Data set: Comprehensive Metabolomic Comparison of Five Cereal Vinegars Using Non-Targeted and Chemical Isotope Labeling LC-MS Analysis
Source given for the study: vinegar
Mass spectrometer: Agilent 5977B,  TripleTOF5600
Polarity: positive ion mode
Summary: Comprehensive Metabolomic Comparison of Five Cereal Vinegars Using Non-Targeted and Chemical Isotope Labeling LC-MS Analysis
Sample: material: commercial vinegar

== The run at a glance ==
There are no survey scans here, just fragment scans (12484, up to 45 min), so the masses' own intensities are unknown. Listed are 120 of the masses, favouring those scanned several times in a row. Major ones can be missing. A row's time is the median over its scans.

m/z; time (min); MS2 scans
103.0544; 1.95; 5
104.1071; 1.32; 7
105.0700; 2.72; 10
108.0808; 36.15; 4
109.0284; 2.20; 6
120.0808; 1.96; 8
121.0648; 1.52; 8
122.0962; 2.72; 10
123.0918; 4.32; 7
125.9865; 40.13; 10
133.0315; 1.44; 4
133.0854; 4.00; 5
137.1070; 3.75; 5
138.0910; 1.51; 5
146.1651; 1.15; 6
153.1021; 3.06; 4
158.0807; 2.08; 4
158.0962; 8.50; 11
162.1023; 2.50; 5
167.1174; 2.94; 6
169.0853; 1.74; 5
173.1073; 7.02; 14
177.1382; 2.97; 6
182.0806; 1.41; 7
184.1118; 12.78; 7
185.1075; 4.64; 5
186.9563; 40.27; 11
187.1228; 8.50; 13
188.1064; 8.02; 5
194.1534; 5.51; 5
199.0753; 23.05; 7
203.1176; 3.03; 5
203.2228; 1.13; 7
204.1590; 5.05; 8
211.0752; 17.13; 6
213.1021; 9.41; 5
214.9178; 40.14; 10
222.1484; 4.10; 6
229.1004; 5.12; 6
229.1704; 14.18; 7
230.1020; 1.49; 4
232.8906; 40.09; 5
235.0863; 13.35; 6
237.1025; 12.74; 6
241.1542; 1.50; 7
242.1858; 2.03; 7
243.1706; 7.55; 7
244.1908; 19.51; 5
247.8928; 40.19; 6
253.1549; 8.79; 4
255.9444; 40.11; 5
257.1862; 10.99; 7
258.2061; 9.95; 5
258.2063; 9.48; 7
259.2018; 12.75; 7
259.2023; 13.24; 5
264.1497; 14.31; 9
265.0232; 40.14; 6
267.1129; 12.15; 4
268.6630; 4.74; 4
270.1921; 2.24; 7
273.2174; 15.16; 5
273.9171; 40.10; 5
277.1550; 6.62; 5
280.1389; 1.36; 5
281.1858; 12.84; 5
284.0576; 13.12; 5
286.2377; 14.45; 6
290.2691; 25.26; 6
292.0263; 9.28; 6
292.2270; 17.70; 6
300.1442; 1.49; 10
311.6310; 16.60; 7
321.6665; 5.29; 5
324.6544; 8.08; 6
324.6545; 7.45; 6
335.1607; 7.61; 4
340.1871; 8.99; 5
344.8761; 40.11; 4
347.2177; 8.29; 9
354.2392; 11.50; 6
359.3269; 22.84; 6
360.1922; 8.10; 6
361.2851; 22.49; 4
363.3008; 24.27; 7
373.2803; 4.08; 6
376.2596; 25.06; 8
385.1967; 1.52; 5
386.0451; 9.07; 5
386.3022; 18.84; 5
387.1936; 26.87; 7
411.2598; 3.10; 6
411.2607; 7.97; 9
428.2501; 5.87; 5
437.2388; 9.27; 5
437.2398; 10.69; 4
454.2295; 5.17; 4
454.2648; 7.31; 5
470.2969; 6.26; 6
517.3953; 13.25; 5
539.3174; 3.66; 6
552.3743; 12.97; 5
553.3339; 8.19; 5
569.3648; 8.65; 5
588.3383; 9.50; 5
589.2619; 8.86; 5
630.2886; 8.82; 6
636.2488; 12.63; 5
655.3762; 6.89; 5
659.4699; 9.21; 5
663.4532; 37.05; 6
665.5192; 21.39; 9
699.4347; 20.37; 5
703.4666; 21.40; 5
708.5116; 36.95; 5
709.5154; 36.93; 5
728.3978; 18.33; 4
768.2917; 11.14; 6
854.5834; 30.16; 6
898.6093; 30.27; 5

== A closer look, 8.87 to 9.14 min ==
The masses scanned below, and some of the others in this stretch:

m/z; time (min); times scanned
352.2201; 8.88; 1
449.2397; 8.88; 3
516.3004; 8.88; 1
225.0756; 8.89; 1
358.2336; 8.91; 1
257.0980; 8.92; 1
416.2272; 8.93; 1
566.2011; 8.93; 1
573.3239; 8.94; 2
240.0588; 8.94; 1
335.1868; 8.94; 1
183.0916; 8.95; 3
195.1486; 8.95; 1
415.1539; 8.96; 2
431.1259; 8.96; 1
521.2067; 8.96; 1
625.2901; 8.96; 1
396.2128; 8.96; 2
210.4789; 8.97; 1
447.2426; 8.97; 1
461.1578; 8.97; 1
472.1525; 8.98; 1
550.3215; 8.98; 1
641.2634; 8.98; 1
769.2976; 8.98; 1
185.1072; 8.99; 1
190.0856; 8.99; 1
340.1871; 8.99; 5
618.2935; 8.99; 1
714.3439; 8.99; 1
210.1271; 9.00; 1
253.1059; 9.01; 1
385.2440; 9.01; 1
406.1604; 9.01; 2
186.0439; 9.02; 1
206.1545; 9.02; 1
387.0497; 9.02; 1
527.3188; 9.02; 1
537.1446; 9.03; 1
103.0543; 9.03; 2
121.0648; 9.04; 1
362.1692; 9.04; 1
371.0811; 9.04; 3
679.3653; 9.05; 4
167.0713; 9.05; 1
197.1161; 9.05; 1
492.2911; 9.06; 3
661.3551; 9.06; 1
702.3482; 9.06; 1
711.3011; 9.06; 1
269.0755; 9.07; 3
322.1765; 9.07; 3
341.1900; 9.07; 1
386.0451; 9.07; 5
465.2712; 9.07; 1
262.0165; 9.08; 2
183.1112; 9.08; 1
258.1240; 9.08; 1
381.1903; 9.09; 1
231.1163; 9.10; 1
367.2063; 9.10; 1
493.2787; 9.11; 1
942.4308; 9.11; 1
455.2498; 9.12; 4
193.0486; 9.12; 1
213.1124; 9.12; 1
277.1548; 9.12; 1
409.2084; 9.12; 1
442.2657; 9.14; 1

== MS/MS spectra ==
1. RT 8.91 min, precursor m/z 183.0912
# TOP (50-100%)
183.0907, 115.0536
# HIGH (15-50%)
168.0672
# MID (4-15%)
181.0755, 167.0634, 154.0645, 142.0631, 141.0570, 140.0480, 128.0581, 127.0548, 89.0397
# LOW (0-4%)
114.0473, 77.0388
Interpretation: [M+H]+ of C12H10N2; probably Harman, Cc1nccc2c1[nH]c1ccccc12 or a near isomer. Estimated probability 0.73. Class: Harmala alkaloids.
Peaks:
77.0388 = C6H5+
89.0397 = C7H5+ (loss of C5H6N2)
115.0536 = C9H7+ (loss of C3H4N2)
127.0548 = C10H7+ (loss of C2H4N2)
154.0645 = C11H8N+ (loss of CH3N)
168.0672 = C11H8N2+•
183.0907 = precursor
Candidates for C12H10N2 [M+H]+, with the chance of each:
Harman, Cc1nccc2c1[nH]c1ccccc12 (0.47)
other (0.53)

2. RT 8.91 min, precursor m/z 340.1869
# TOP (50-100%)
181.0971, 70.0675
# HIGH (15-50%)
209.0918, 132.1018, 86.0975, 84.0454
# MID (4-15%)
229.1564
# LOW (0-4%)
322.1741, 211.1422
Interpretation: The ion is C16H26N3O5+. Estimated probability 1.00.
Peaks:
84.0454 = C4H6NO+
86.0975 = C5H12N+
132.1018 = C6H14NO2+
181.0971 = C9H13N2O2+
209.0918 = C10H13N2O3+
229.1564 = C11H21N2O3+

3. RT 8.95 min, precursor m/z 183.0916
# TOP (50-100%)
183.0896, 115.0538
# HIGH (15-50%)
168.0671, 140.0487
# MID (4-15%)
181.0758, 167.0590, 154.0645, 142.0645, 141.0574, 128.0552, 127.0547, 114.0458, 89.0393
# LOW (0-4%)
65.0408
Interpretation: Candidate ion formulas, none certain: C12H11N2+, score 0.97. The first would be C12H10N2 as [M+H]+. Under C12H11N2+: fragments: 154.0645 C11H8N+, 142.0645 C10H8N+, 140.0487 C10H6N+, 127.0547 C10H7+, 115.0538 C9H7+, 89.0393 C7H5+.

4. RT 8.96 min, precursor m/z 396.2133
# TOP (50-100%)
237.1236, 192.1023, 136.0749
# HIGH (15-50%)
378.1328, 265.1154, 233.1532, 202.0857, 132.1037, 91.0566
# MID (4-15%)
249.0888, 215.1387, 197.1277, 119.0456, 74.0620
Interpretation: Tentatively Tyr-Leu-Thr, CC(C)CC(NC(=O)C(N)Cc1ccc(O)cc1)C(=O)NC(C(=O)O)C(C)O or a related isomer (C19H29N3O6, [M+H]+). Estimated probability 0.51.
Peaks:
119.0456 = C3H7N2O3+
136.0749 = C8H10NO+
192.1023 = C11H14NO2+
197.1277 = C10H17N2O2+
202.0857 = C12H12NO2+
215.1387 = C10H19N2O3+
233.1532 = C15H21O2+
237.1236 = C12H17N2O3+
249.0888 = C12H13N2O4+

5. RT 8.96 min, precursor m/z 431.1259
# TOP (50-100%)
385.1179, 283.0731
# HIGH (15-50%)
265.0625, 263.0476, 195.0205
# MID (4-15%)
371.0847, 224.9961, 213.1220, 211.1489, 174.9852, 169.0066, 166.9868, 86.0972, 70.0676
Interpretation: Small ions: 86.0972 C5H12N+.

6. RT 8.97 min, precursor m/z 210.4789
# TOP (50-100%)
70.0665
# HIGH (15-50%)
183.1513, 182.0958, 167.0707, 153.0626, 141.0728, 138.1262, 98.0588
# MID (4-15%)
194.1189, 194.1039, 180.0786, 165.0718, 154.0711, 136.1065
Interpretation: Unassigned.

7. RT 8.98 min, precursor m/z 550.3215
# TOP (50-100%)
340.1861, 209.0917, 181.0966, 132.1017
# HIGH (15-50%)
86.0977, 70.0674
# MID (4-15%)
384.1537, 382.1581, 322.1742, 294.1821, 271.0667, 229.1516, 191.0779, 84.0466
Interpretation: Ion formula probably C27H44N5O7+. Estimated probability 0.86.
Peaks:
86.0977 = C5H12N+
132.1017 = C6H14NO2+
181.0966 = C9H13N2O2+
191.0779 = C5H11N4O4+
209.0917 = C10H13N2O3+
271.0667 = C9H11N4O6+
294.1821 = C15H24N3O3+
340.1861 = C16H26N3O5+
382.1581 = C17H24N3O7+
384.1537 = C15H22N5O7+

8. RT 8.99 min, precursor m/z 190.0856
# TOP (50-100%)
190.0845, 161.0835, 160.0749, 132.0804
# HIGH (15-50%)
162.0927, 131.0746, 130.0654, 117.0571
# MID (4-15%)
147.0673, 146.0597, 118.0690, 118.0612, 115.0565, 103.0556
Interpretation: Candidate ion formulas, none certain: C11H12NO2+, score 0.95. The first would be C11H11NO2 as [M+H]+. Under C11H12NO2+: assigned ions: 160.0749 C10H10NO+, 146.0597 C9H8NO+, 132.0804 C9H10N+, 130.0654 C9H8N+. Losses from the precursor: CH2O to 160.0749, C2H4O2 to 130.0654.

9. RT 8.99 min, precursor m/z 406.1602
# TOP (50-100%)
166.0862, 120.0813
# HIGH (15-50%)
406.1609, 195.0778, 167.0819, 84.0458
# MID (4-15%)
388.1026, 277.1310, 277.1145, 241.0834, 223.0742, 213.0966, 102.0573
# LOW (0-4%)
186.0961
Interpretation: The ion is C19H24N3O7+. Estimated probability 1.00. Class: Carboxylic acids and derivatives.
Peaks:
120.0813 = C8H10N+
166.0862 = C9H12NO2+
167.0819 = C8H11N2O2+
195.0778 = C9H11N2O3+
213.0966 = C7H17O7+
241.0834 = C10H13N2O5+
406.1609 = precursor

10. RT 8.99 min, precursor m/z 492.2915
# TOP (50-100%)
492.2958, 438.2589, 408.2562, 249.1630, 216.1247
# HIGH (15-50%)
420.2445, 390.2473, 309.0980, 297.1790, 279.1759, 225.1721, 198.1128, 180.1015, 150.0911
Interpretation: Losses from the precursor: 3 H2O to 438.2589.

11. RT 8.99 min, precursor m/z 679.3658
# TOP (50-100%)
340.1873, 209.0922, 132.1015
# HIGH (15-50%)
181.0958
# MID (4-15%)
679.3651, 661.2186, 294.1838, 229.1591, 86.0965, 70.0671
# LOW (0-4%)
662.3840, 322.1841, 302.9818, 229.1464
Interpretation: The ion is C32H51N6O10+. Estimated probability 0.98. Class: Polypeptides.
Peaks:
86.0965 = C5H12N+
132.1015 = C6H14NO2+
209.0922 = C10H13N2O3+
229.1591 = C16H21O+
340.1873 = C16H26N3O5+
679.3651 = precursor

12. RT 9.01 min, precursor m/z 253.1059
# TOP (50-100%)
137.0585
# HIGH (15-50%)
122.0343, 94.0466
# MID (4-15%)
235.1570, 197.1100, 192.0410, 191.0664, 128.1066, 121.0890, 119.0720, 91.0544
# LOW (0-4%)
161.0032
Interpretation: Losses from the precursor: C6H10O5 to 91.0544. Small ions: 91.0544 C7H7+.

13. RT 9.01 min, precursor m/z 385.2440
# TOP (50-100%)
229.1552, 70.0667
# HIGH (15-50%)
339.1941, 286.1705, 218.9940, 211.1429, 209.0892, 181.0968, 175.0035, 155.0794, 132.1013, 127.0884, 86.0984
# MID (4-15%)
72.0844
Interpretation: Ion formula probably C18H33N4O5+. Estimated probability 0.58.
Peaks:
132.1013 = C6H14NO2+
181.0968 = C9H13N2O2+
209.0892 = C5H13N4O5+
211.1429 = C11H19N2O2+
229.1552 = C11H21N2O3+
339.1941 = C17H27N2O5+ (loss of CH6N2)

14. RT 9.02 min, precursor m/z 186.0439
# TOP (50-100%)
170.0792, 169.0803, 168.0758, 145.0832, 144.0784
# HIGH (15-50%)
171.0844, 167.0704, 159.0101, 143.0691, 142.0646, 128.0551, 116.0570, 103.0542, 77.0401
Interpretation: No annotation.

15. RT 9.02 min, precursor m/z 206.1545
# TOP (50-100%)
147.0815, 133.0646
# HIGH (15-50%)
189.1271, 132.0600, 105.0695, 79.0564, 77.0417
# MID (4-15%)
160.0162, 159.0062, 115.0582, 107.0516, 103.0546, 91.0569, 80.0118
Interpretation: The ion is C13H20NO+. Estimated probability 1.00.
Peaks:
103.0546 = C8H7+
105.0695 = C8H9+
133.0646 = C9H9O+ (loss of C4H11N)
147.0815 = C10H11O+ (loss of C3H9N)
189.1271 = C13H17O+ (loss of NH3)

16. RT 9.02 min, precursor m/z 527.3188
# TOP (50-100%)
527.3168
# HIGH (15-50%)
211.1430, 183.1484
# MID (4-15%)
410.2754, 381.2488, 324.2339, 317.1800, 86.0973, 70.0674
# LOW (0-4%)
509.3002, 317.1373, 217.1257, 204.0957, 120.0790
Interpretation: Tentatively CC(C)CC(NC(=O)CNC(=O)C(CC(C)C)NC(=O)C1CCCN1)C(=O)NCC(=O)NC(C)C(=O)O or a related isomer (C24H42N6O7, [M+H]+). Estimated probability 0.52. Class: Polypeptides.
Peaks:
86.0973 = C5H12N+
183.1484 = C10H19N2O+
381.2488 = C19H33N4O4+
410.2754 = C20H36N5O4+
527.3168 = precursor

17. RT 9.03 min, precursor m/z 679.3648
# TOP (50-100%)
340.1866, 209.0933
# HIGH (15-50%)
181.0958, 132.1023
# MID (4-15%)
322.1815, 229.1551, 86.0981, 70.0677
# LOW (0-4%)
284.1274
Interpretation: The ion is C32H51N6O10+. Estimated probability 0.98. Class: Polypeptides.
Peaks:
132.1023 = C6H14NO2+
209.0933 = C10H13N2O3+
229.1551 = C11H21N2O3+
322.1815 = C21H24NO2+
340.1866 = C16H26N3O5+

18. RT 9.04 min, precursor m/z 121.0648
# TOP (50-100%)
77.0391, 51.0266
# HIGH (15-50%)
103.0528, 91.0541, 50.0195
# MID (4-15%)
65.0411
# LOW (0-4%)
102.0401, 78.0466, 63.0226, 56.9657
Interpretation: The ion is C8H9O+. May be an in-source fragment. Estimated probability 0.95.
Peaks:
77.0391 = C6H5+ (loss of C2H4O)
91.0541 = C7H7+ (loss of CH2O)

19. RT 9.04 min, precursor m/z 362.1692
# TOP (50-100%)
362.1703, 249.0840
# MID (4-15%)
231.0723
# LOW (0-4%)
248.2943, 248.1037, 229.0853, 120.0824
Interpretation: Ion C16H25N3NaO5+, likely [M+Na]+ of C16H25N3O5; structure open. Estimated probability 0.99.
Peaks:
249.0840 = C10H14N2NaO4+
362.1703 = precursor
Candidates for C16H25N3O5 [M+Na]+, with the chance of each:
CCC(C)C(NC(=O)C1CCCN1C(=O)C1CCC(=O)N1)C(=O)O (in silico) (0.14)
CC(C)CC(NC(=O)C1CCCN1C(=O)C1CCC(=O)N1)C(=O)O (in silico) (0.08)
other (0.78)

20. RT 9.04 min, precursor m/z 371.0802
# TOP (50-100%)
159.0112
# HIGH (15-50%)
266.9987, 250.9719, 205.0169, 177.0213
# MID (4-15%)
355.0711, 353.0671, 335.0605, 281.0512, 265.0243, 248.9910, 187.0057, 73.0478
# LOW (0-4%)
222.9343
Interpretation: Probably not a sample metabolite as such: iron adduct ion, FeC18H21NO4+. Estimated probability 0.54.

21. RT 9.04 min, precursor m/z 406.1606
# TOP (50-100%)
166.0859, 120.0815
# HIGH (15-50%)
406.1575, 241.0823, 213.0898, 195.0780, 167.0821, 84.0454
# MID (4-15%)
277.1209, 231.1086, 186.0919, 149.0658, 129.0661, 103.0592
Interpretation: The ion is C19H24N3O7+. Estimated probability 1.00. Class: Carboxylic acids and derivatives.
Peaks:
84.0454 = C4H6NO+
120.0815 = C8H10N+
129.0661 = C5H9N2O2+
166.0859 = C9H12NO2+
167.0821 = C8H11N2O2+
186.0919 = C12H12NO+
195.0780 = C9H11N2O3+
241.0823 = C10H13N2O5+
277.1209 = C17H15N3O+•
406.1575 = precursor

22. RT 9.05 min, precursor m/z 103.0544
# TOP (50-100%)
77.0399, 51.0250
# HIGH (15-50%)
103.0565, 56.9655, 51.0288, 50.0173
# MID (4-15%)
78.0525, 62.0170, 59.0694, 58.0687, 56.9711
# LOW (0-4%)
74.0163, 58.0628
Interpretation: The ion is C8H7+. A better scan would help confirm this. Much of the strong signal is not assigned to this ion.

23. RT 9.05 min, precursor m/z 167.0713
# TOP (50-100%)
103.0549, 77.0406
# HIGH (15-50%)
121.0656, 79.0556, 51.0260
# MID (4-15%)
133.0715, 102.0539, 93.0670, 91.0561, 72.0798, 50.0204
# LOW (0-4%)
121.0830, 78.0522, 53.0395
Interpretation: Ion C9H11O3+, likely [M+H]+ of C9H10O3; structure open.

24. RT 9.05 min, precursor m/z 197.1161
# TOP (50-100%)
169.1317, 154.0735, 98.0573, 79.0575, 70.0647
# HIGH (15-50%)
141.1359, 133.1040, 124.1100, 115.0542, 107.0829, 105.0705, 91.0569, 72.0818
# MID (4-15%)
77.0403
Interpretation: Small ions: 105.0705 C8H9+, 72.0818 C4H10N+.

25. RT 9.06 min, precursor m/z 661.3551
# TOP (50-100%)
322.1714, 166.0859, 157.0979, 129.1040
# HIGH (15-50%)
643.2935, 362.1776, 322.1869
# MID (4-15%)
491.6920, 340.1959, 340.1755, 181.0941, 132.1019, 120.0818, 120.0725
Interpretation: The ion is C32H49N6O9+. Another ion of the same compound would help confirm this. Estimated probability 0.91.
Peaks:
120.0818 = C8H10N+
132.1019 = C6H14NO2+
157.0979 = C7H13N2O2+
166.0859 = C9H12NO2+
181.0941 = C4H13N4O4+
322.1714 = C11H24N5O6+

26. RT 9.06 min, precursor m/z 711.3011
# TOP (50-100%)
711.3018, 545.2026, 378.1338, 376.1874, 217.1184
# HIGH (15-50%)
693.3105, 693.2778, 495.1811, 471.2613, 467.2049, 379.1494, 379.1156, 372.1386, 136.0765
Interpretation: Small ions: 136.0765 C8H10NO+. Possible markers: 136.0765 (tyrosine immonium).

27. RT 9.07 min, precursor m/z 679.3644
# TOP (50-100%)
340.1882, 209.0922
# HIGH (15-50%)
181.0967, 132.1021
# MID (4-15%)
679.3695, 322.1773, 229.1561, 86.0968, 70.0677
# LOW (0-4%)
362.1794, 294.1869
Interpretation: The ion is C32H51N6O10+. Estimated probability 0.98. Class: Polypeptides.
Peaks:
86.0968 = C5H12N+
132.1021 = C6H14NO2+
181.0967 = C9H13N2O2+
209.0922 = C10H13N2O3+
229.1561 = C11H21N2O3+
322.1773 = C16H24N3O4+
679.3695 = precursor

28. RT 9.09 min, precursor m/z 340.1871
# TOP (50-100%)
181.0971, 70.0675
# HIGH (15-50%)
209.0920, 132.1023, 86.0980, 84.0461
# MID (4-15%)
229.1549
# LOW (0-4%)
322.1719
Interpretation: Elutes with scan 19, and the two masses fit one molecule, C16H25N3O5, as [M+Na]+ there and [M+H]+ here. So this ion is probably C16H26N3O5+.

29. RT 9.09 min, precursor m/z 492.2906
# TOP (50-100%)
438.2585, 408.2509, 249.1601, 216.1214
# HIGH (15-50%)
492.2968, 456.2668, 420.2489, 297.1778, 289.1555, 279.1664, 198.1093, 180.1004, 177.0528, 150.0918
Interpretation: Ion formula probably C22H42N3O9+. Estimated probability 0.68.
Peaks:
150.0918 = C9H12NO+
177.0528 = C8H7N3O2+•
198.1093 = C5H16N3O5+
216.1214 = C10H18NO4+
249.1601 = C14H21N2O2+
408.2509 = C21H34N3O5+
420.2489 = C22H34N3O5+
438.2585 = C22H36N3O6+ (loss of 3 H2O)
492.2968 = precursor

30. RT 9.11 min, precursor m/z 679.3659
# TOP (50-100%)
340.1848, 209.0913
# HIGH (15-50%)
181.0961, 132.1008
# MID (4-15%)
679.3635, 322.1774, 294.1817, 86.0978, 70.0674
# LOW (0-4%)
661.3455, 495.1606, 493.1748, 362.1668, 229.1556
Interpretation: The ion is C32H51N6O10+. Estimated probability 0.98. Class: Polypeptides.
Peaks:
209.0913 = C10H13N2O3+
294.1817 = C15H24N3O3+
322.1774 = C16H24N3O4+
679.3635 = precursor

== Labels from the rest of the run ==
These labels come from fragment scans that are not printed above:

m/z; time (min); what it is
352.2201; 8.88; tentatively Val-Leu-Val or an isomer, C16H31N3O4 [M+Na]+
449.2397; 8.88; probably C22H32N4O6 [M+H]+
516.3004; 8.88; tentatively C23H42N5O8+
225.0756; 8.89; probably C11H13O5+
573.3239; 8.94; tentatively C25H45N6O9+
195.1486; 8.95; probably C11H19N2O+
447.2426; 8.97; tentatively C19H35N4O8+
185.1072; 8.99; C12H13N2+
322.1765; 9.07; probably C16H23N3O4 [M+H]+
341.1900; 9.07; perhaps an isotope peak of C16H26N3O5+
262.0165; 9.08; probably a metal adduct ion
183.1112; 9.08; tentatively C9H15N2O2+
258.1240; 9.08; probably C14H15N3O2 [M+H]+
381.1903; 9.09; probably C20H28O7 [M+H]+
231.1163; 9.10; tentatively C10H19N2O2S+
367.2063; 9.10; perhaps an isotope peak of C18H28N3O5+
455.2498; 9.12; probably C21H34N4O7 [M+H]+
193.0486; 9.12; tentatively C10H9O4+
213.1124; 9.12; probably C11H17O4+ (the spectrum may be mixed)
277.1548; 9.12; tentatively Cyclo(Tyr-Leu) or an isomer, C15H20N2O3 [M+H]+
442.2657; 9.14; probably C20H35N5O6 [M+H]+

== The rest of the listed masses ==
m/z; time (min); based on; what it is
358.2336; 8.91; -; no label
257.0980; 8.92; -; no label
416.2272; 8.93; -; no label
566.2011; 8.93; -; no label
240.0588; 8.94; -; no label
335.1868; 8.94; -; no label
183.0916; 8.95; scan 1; likely Harman or an isomer, C12H10N2 [M+H]+
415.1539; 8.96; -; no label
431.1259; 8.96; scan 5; no label
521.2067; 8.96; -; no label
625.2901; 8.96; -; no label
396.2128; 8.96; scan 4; tentatively Tyr-Leu-Thr or an isomer, C19H29N3O6 [M+H]+
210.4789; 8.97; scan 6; no label
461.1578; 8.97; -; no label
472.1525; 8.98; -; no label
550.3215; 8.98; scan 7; tentatively C27H44N5O7+
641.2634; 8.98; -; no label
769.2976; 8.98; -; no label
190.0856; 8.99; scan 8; no label
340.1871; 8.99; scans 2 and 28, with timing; probably [M+H]+ of the molecule that gives 362.1692 (C16H25N3O5)
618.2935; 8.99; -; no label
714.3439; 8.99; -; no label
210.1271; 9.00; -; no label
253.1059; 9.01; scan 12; no label
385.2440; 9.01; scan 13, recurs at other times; tentatively C18H33N4O5+ (perhaps background, or a peak's tail)
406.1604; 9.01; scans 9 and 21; C19H24N3O7+
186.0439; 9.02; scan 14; no label
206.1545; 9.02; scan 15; C13H20NO+
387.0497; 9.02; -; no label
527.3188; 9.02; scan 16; tentatively CC(C)CC(NC(=O)CNC(=O)C(CC(C)C)NC(=O)C1CCCN1)C(=O)NCC(=O)NC(C)C(=O)O or an isomer, C24H42N6O7 [M+H]+
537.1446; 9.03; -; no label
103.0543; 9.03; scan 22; probably C8H7+ (the spectrum may be mixed)
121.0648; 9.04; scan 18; probably C8H9O+
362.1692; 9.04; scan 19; probably C16H25N3O5 [M+Na]+
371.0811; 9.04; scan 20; probably an iron adduct ion
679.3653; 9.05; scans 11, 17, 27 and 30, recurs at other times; C32H51N6O10+ (perhaps background, or a peak's tail)
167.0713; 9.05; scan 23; probably C9H10O3 [M+H]+
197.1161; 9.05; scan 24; no label
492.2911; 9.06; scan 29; tentatively C22H42N3O9+
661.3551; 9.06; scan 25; probably C32H49N6O9+
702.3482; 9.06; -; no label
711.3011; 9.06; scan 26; no label
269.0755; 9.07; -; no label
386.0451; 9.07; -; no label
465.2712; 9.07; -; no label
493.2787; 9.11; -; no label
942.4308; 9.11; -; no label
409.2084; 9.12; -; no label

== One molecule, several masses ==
- At 9.04 min, 2 masses probably come from one molecule, C16H25N3O5: 362.1692 [M+Na]+ and 340.1871 [M+H]+.